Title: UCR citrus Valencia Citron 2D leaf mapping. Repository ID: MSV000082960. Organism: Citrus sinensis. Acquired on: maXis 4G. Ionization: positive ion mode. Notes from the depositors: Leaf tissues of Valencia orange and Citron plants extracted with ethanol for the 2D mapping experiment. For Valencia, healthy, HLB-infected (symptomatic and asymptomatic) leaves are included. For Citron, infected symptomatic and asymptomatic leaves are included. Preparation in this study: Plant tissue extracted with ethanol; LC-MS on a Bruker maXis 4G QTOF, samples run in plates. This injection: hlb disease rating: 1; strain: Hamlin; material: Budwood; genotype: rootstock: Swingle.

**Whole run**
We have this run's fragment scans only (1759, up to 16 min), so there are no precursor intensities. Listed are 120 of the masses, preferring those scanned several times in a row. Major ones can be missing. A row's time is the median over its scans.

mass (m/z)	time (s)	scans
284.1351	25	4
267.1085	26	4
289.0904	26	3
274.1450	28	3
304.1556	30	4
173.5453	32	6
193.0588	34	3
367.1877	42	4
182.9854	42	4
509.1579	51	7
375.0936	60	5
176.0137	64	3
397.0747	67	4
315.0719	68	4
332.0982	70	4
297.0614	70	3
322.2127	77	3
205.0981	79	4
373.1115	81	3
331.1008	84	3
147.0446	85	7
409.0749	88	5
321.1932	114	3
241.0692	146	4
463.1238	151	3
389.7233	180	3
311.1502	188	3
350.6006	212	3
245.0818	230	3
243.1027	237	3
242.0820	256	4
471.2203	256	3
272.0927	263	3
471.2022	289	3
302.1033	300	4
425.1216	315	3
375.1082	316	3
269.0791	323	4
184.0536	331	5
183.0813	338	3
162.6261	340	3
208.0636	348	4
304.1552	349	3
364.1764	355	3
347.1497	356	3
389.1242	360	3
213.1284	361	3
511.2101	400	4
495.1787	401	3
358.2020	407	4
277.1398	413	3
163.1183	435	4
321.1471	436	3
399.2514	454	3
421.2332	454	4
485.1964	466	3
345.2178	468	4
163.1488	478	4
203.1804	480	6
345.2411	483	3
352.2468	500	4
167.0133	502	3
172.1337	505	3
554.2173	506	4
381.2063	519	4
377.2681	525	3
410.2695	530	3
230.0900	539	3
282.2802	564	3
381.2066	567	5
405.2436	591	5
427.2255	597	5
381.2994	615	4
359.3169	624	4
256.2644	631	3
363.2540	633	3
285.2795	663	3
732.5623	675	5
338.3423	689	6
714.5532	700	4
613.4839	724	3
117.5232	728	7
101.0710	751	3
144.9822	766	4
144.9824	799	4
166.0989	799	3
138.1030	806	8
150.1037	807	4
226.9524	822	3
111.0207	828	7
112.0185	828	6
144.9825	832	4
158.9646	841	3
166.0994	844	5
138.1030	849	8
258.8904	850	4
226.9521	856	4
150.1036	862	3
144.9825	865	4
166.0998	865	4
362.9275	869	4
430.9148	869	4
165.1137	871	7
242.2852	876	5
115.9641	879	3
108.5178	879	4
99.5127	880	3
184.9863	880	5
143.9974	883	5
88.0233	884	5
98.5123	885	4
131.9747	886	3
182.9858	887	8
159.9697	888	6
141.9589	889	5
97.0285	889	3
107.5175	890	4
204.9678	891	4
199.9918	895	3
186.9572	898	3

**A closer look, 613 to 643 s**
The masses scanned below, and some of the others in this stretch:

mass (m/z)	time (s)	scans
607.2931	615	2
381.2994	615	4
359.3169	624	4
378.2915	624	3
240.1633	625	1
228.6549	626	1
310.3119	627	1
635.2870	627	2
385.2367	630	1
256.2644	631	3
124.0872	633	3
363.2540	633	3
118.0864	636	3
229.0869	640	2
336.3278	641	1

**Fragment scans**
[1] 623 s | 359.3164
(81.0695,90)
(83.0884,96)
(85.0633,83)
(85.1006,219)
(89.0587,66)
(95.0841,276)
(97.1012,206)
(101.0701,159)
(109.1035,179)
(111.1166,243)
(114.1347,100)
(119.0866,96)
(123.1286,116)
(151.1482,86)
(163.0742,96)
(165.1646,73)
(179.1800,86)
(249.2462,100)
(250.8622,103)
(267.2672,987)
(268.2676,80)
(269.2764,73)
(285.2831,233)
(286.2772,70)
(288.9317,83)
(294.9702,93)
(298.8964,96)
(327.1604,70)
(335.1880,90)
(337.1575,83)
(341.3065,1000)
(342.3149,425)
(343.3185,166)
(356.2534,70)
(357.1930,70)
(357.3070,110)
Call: The ion is C21H43O4+. A better scan would help confirm this.

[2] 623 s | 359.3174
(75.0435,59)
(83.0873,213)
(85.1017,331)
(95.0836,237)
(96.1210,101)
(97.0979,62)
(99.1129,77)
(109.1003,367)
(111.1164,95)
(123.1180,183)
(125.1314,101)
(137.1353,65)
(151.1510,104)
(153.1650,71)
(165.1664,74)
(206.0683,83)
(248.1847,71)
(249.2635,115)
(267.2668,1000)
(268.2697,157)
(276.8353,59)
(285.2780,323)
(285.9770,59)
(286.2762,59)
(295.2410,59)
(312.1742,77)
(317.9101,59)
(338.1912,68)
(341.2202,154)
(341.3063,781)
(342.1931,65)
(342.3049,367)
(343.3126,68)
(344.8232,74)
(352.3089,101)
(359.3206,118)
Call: The ion is C21H43O4+. A better scan would help confirm this.

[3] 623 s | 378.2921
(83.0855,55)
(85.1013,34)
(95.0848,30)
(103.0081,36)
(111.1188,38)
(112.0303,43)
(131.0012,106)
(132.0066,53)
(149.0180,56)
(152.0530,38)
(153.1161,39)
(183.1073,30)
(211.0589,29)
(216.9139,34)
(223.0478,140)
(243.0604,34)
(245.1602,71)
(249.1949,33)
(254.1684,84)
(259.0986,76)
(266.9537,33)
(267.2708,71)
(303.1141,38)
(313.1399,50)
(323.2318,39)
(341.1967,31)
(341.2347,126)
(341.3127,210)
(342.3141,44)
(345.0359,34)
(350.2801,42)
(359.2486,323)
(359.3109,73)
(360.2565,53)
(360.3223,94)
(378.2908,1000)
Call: Low-mass fragments fit 85.1013 C6H13+, 83.0855 C6H11+. No formula scored well. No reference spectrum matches.

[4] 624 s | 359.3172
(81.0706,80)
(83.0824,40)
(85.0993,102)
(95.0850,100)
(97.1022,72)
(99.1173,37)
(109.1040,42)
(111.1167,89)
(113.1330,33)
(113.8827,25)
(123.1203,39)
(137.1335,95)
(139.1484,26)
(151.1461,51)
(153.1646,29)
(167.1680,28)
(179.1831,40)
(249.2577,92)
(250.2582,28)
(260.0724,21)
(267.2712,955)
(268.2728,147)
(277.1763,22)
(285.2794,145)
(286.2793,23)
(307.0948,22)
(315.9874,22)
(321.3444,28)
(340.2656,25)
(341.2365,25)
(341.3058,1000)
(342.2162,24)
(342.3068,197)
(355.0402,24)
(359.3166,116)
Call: Likely the lipid MG 18:0 (C21H42O4, [M+H]+). Much of the strong signal is not assigned to this ion.

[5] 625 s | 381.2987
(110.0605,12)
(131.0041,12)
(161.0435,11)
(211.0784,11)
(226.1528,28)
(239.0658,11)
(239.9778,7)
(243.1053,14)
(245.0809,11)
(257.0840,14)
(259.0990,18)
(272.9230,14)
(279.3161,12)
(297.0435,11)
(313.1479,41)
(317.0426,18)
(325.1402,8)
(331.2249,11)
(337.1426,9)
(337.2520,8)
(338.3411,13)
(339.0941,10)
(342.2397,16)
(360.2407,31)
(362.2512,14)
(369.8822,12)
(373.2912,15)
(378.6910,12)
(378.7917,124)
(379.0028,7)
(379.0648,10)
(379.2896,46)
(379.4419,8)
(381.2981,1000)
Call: The ion is C21H42NaO4+. This ion alone may not settle the call.

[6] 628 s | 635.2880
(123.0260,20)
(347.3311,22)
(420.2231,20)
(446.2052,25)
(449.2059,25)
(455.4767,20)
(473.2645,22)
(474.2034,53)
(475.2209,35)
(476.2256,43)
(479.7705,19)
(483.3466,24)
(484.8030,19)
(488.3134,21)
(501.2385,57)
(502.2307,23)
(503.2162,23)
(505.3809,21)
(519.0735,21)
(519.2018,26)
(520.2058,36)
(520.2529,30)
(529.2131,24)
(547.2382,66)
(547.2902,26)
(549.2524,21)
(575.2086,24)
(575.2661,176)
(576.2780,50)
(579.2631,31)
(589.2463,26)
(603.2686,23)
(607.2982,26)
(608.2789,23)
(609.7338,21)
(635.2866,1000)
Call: Ion formula probably C34H44NaO10+. A better scan would help confirm this.

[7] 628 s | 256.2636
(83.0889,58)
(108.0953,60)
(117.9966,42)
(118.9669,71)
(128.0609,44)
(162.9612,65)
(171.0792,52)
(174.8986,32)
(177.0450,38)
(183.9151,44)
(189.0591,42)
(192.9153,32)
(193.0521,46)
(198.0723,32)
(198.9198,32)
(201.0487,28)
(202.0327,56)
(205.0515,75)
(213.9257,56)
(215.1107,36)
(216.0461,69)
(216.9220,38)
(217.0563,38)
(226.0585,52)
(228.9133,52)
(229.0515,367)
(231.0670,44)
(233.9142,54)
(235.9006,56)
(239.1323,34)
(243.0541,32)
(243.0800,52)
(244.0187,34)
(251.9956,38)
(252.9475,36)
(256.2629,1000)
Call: Ion formula probably C16H34NO+. A better scan would help confirm this.

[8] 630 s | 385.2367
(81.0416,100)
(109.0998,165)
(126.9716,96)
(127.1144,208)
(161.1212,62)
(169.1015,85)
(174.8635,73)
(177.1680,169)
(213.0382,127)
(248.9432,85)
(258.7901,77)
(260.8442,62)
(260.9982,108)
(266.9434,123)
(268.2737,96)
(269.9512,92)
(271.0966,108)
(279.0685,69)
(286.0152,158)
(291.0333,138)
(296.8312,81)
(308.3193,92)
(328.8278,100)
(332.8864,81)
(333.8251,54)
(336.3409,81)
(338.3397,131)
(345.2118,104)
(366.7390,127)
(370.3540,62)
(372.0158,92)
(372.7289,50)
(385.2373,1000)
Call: The ion is C22H34NaO4+. This ion alone may not settle the call. Much of the strong signal is not assigned to this ion.

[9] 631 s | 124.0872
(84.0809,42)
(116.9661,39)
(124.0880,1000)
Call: Ion formula probably C6H10N3+. Estimated probability 0.85.
Candidates for C6H9N3 [M+H]+, with the chance of each:
- benzene-1,3,5-triamine, Nc1cc(N)cc(N)c1: 9%
- benzene-1,2,4-triamine, Nc1ccc(N)c(N)c1: 3%
- none of these: 88%
Annotated peaks:
- 84.0809 C5H10N+ loss of CN2
- 124.0880 C6H10N3+ (precursor)

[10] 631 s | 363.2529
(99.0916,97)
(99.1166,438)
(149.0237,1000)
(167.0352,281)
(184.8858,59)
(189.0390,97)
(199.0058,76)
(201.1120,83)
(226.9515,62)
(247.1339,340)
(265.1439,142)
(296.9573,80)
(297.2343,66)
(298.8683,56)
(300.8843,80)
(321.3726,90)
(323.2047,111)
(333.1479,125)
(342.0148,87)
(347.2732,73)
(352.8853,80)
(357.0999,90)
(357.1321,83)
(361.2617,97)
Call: C22H35O4+; most likely C22H34O4 as [M+H]+. No structure assigned. Estimated probability 0.85. Class: Benzene and substituted derivatives.
Candidates for C22H34O4 [M+H]+, with the chance of each:
- Diheptyl phthalate, CCCCCCCOC(=O)c1ccccc1C(=O)OCCCCCCC: 22%
- Diisoheptyl phthalate, CC(C)CCCCOC(=O)c1ccccc1C(=O)OCCCCC(C)C: 10%
- none of these: 68%
Annotated peaks:
- 99.1166 C7H15+
- 149.0237 C8H5O3+
- 167.0352 C8H7O4+
- 201.1120 C10H17O4+
- 247.1339 C15H19O3+
- 265.1439 C15H21O4+ loss of C7H14

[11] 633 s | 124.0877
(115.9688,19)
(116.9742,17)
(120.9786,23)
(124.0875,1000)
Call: Ion formula probably C6H10N3+.

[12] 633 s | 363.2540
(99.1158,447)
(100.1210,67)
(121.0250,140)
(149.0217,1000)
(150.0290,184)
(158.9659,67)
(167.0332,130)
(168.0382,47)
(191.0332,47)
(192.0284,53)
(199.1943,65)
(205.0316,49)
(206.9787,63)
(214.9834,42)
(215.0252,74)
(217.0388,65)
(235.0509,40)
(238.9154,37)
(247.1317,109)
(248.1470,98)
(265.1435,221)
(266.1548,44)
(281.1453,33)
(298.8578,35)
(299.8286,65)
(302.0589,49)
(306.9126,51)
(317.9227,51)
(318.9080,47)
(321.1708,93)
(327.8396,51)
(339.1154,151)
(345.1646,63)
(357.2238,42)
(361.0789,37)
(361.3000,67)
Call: C22H35O4+; most likely C22H34O4 as [M+H]+. No structure assigned. Much of the strong signal is not assigned to this ion.

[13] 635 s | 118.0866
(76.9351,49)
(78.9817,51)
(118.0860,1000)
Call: Ion formula probably C5H12NO2+. A better scan would help confirm this.

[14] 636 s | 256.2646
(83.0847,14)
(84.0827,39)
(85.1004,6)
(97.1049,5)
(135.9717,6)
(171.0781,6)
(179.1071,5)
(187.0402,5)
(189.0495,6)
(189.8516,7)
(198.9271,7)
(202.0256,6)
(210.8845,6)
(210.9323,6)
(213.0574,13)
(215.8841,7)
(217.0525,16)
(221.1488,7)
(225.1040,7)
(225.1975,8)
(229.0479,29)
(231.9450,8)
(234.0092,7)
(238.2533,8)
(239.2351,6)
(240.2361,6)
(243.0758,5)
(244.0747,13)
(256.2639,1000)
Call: C16H34NO+; most likely C16H33NO as [M+H]+. No structure assigned.

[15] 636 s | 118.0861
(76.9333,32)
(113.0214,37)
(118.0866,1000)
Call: The ion is C5H12NO2+. A better scan would help confirm this.

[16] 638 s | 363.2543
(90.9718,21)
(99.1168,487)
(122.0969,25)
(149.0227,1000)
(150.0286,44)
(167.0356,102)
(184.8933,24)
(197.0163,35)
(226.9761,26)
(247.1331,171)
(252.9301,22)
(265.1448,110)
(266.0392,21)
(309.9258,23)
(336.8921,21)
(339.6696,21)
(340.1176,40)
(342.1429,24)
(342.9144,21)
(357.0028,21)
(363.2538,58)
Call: C22H35O4+; most likely C22H34O4 as [M+H]+. No structure assigned. Estimated probability 0.85. Class: Benzene and substituted derivatives. A better scan would help confirm this.
Candidates for C22H34O4 [M+H]+, with the chance of each:
- Diheptyl phthalate, CCCCCCCOC(=O)c1ccccc1C(=O)OCCCCCCC: 7%
- Diisoheptyl phthalate, CC(C)CCCCOC(=O)c1ccccc1C(=O)OCCCCC(C)C: 6%
- none of these: 87%
Annotated peaks:
- 99.1168 C7H15+
- 149.0227 C8H5O3+
- 247.1331 C15H19O3+
- 265.1448 C15H21O4+ loss of C7H14
- 363.2538 C22H35O4+ (precursor)

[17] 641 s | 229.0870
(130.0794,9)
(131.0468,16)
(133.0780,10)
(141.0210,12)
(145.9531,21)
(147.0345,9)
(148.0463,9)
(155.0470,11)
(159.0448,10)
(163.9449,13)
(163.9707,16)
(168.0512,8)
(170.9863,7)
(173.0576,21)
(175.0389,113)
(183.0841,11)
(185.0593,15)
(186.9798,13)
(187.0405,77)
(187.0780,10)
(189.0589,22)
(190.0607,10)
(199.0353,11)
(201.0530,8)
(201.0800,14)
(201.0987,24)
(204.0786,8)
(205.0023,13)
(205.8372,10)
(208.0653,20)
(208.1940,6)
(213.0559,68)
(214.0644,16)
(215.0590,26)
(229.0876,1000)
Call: C14H13O3+; most likely C14H12O3 as [M+H]+. No structure assigned. Estimated probability 0.86.
Candidates, with the chance of each:
- Marmesin, CC(C)(O)C1Cc2cc3ccc(=O)oc3cc2O1 as [M+H-H2O]+: 7%
- Aegelinol, CC1(C)Oc2cc3oc(=O)ccc3cc2CC1O as [M+H-H2O]+: 6%
- angenomalin, C=C(C)C1Cc2c(ccc3ccc(=O)oc23)O1 as [M+H]+: 4%
- none of these: 83%
Annotated peaks:
- 159.0448 C10H7O2+ loss of C4H6O
- 175.0389 C10H7O3+ loss of C4H6
- 185.0593 C12H9O2+ loss of C2H4O
- 187.0405 C11H7O3+ loss of C3H6
- 213.0559 C13H9O3+ loss of CH4
- 214.0644 C13H10O3+•
- 229.0876 C14H13O3+ (precursor)

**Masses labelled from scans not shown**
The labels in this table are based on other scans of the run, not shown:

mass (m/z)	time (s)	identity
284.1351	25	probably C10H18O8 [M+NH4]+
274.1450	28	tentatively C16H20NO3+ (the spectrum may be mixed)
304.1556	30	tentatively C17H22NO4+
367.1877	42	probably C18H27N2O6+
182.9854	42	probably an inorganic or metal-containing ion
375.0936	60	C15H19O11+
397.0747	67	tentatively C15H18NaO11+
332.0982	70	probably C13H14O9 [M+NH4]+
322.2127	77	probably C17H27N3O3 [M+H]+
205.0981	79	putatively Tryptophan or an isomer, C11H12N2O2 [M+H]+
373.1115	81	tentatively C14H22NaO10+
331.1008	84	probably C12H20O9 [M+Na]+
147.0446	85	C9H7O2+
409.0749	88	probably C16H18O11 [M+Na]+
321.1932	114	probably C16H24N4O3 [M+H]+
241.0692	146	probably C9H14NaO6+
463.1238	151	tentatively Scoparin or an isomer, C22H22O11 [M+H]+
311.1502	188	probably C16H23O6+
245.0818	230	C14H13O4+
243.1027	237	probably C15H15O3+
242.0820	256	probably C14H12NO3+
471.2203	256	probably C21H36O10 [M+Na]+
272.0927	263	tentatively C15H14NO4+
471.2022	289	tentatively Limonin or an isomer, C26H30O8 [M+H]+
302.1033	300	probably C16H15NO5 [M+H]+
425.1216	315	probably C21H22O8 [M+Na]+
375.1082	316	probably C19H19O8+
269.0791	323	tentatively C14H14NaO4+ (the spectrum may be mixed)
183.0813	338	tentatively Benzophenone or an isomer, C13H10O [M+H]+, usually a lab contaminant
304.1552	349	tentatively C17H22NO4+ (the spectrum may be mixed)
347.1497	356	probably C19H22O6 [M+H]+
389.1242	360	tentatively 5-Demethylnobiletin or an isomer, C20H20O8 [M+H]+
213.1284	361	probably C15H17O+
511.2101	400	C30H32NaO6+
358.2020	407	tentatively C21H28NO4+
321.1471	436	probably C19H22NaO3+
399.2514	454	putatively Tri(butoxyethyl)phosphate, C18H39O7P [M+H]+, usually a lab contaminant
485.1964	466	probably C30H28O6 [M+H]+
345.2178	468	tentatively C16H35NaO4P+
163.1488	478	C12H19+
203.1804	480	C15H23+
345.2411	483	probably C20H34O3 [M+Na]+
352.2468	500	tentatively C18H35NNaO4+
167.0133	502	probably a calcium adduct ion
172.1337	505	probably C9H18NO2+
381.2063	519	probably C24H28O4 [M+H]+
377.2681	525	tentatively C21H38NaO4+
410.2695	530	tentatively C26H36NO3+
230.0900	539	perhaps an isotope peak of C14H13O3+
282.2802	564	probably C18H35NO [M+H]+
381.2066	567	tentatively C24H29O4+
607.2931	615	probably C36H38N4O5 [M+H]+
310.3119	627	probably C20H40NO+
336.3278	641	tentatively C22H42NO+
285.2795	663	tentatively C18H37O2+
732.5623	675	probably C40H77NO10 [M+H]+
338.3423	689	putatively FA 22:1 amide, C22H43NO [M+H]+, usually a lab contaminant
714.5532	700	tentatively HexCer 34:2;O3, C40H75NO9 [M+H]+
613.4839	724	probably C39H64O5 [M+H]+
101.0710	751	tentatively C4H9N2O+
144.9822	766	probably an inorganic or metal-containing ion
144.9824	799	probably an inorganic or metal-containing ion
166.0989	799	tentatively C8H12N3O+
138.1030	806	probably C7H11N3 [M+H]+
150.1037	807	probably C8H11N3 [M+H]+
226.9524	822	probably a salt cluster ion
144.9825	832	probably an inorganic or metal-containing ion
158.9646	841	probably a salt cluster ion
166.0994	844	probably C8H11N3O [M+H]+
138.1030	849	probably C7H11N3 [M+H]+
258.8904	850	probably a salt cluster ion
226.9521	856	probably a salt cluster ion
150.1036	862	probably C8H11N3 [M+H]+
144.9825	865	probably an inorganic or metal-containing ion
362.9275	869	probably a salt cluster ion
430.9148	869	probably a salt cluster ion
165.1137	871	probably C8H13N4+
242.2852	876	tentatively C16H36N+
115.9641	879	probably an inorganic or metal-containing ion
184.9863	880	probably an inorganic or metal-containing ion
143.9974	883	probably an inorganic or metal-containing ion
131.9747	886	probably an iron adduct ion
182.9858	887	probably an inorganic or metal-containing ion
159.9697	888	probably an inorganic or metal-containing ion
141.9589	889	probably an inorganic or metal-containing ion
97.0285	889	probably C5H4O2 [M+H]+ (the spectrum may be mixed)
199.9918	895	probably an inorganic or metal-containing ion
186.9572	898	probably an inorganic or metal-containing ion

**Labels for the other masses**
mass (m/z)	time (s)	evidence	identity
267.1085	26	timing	probably [M+H]+ of the molecule that gives 284.1351 (C10H18O8)
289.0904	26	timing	probably [M+Na]+ of the molecule that gives 284.1351 (C10H18O8)
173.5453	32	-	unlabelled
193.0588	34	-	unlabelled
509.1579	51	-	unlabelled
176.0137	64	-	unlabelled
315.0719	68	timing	probably [M+H]+ of the molecule that gives 332.0982 (C13H14O9)
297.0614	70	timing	probably [M+H-H2O]+ of the molecule that gives 332.0982 (C13H14O9)
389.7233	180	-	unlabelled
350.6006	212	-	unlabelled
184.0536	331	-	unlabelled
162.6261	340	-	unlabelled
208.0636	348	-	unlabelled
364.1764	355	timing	probably [M+NH4]+ of the molecule that gives 347.1497 (C19H22O6)
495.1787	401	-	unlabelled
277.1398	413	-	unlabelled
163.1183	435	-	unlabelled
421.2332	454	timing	probably [M+Na]+ of the molecule that gives 399.2514 (putatively Tri(butoxyethyl)phosphate), usually a lab contaminant
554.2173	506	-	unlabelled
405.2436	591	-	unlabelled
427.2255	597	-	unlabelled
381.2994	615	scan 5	probably C21H42NaO4+
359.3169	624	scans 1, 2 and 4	likely MG 18:0, C21H42O4 [M+H]+ (the spectrum may be mixed)
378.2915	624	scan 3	unlabelled
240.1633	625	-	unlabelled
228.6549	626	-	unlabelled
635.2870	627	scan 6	tentatively C34H44NaO10+
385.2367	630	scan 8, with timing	probably [M+Na]+ of the molecule that gives 363.2540 (C22H34O4)
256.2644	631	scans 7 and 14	probably C16H33NO [M+H]+
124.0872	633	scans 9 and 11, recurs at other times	tentatively C6H10N3+ (perhaps background, or a peak's tail)
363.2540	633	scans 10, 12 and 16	probably C22H34O4 [M+H]+
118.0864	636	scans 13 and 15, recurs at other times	tentatively C5H12NO2+ (perhaps background, or a peak's tail)
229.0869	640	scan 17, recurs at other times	probably C14H12O3 [M+H]+ (perhaps background, or a peak's tail)
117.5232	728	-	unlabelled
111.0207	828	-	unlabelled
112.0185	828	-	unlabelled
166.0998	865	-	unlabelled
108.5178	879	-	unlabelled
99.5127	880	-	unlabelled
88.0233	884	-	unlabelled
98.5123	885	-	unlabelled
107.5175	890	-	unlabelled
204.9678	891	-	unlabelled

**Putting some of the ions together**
- At 25 s, 3 masses probably come from one molecule, C10H18O8: 284.1351 [M+NH4]+, 267.1085 [M+H]+ and 289.0904 [M+Na]+.
- At 70 s, 3 masses probably come from one molecule, C13H14O9: 332.0982 [M+NH4]+, 315.0719 [M+H]+ and 297.0614 [M+H-H2O]+.
- At 356 s, 2 masses probably come from one molecule, C19H22O6: 347.1497 [M+H]+ and 364.1764 [M+NH4]+.
- At 454 s, 2 masses probably come from one molecule, putatively Tri(butoxyethyl)phosphate (C18H39O7P), usually a lab contaminant: 399.2514 [M+H]+ and 421.2332 [M+Na]+.
- At 633 s, 2 masses probably come from one molecule, C22H34O4: 363.2540 [M+H]+ and 385.2367 [M+Na]+.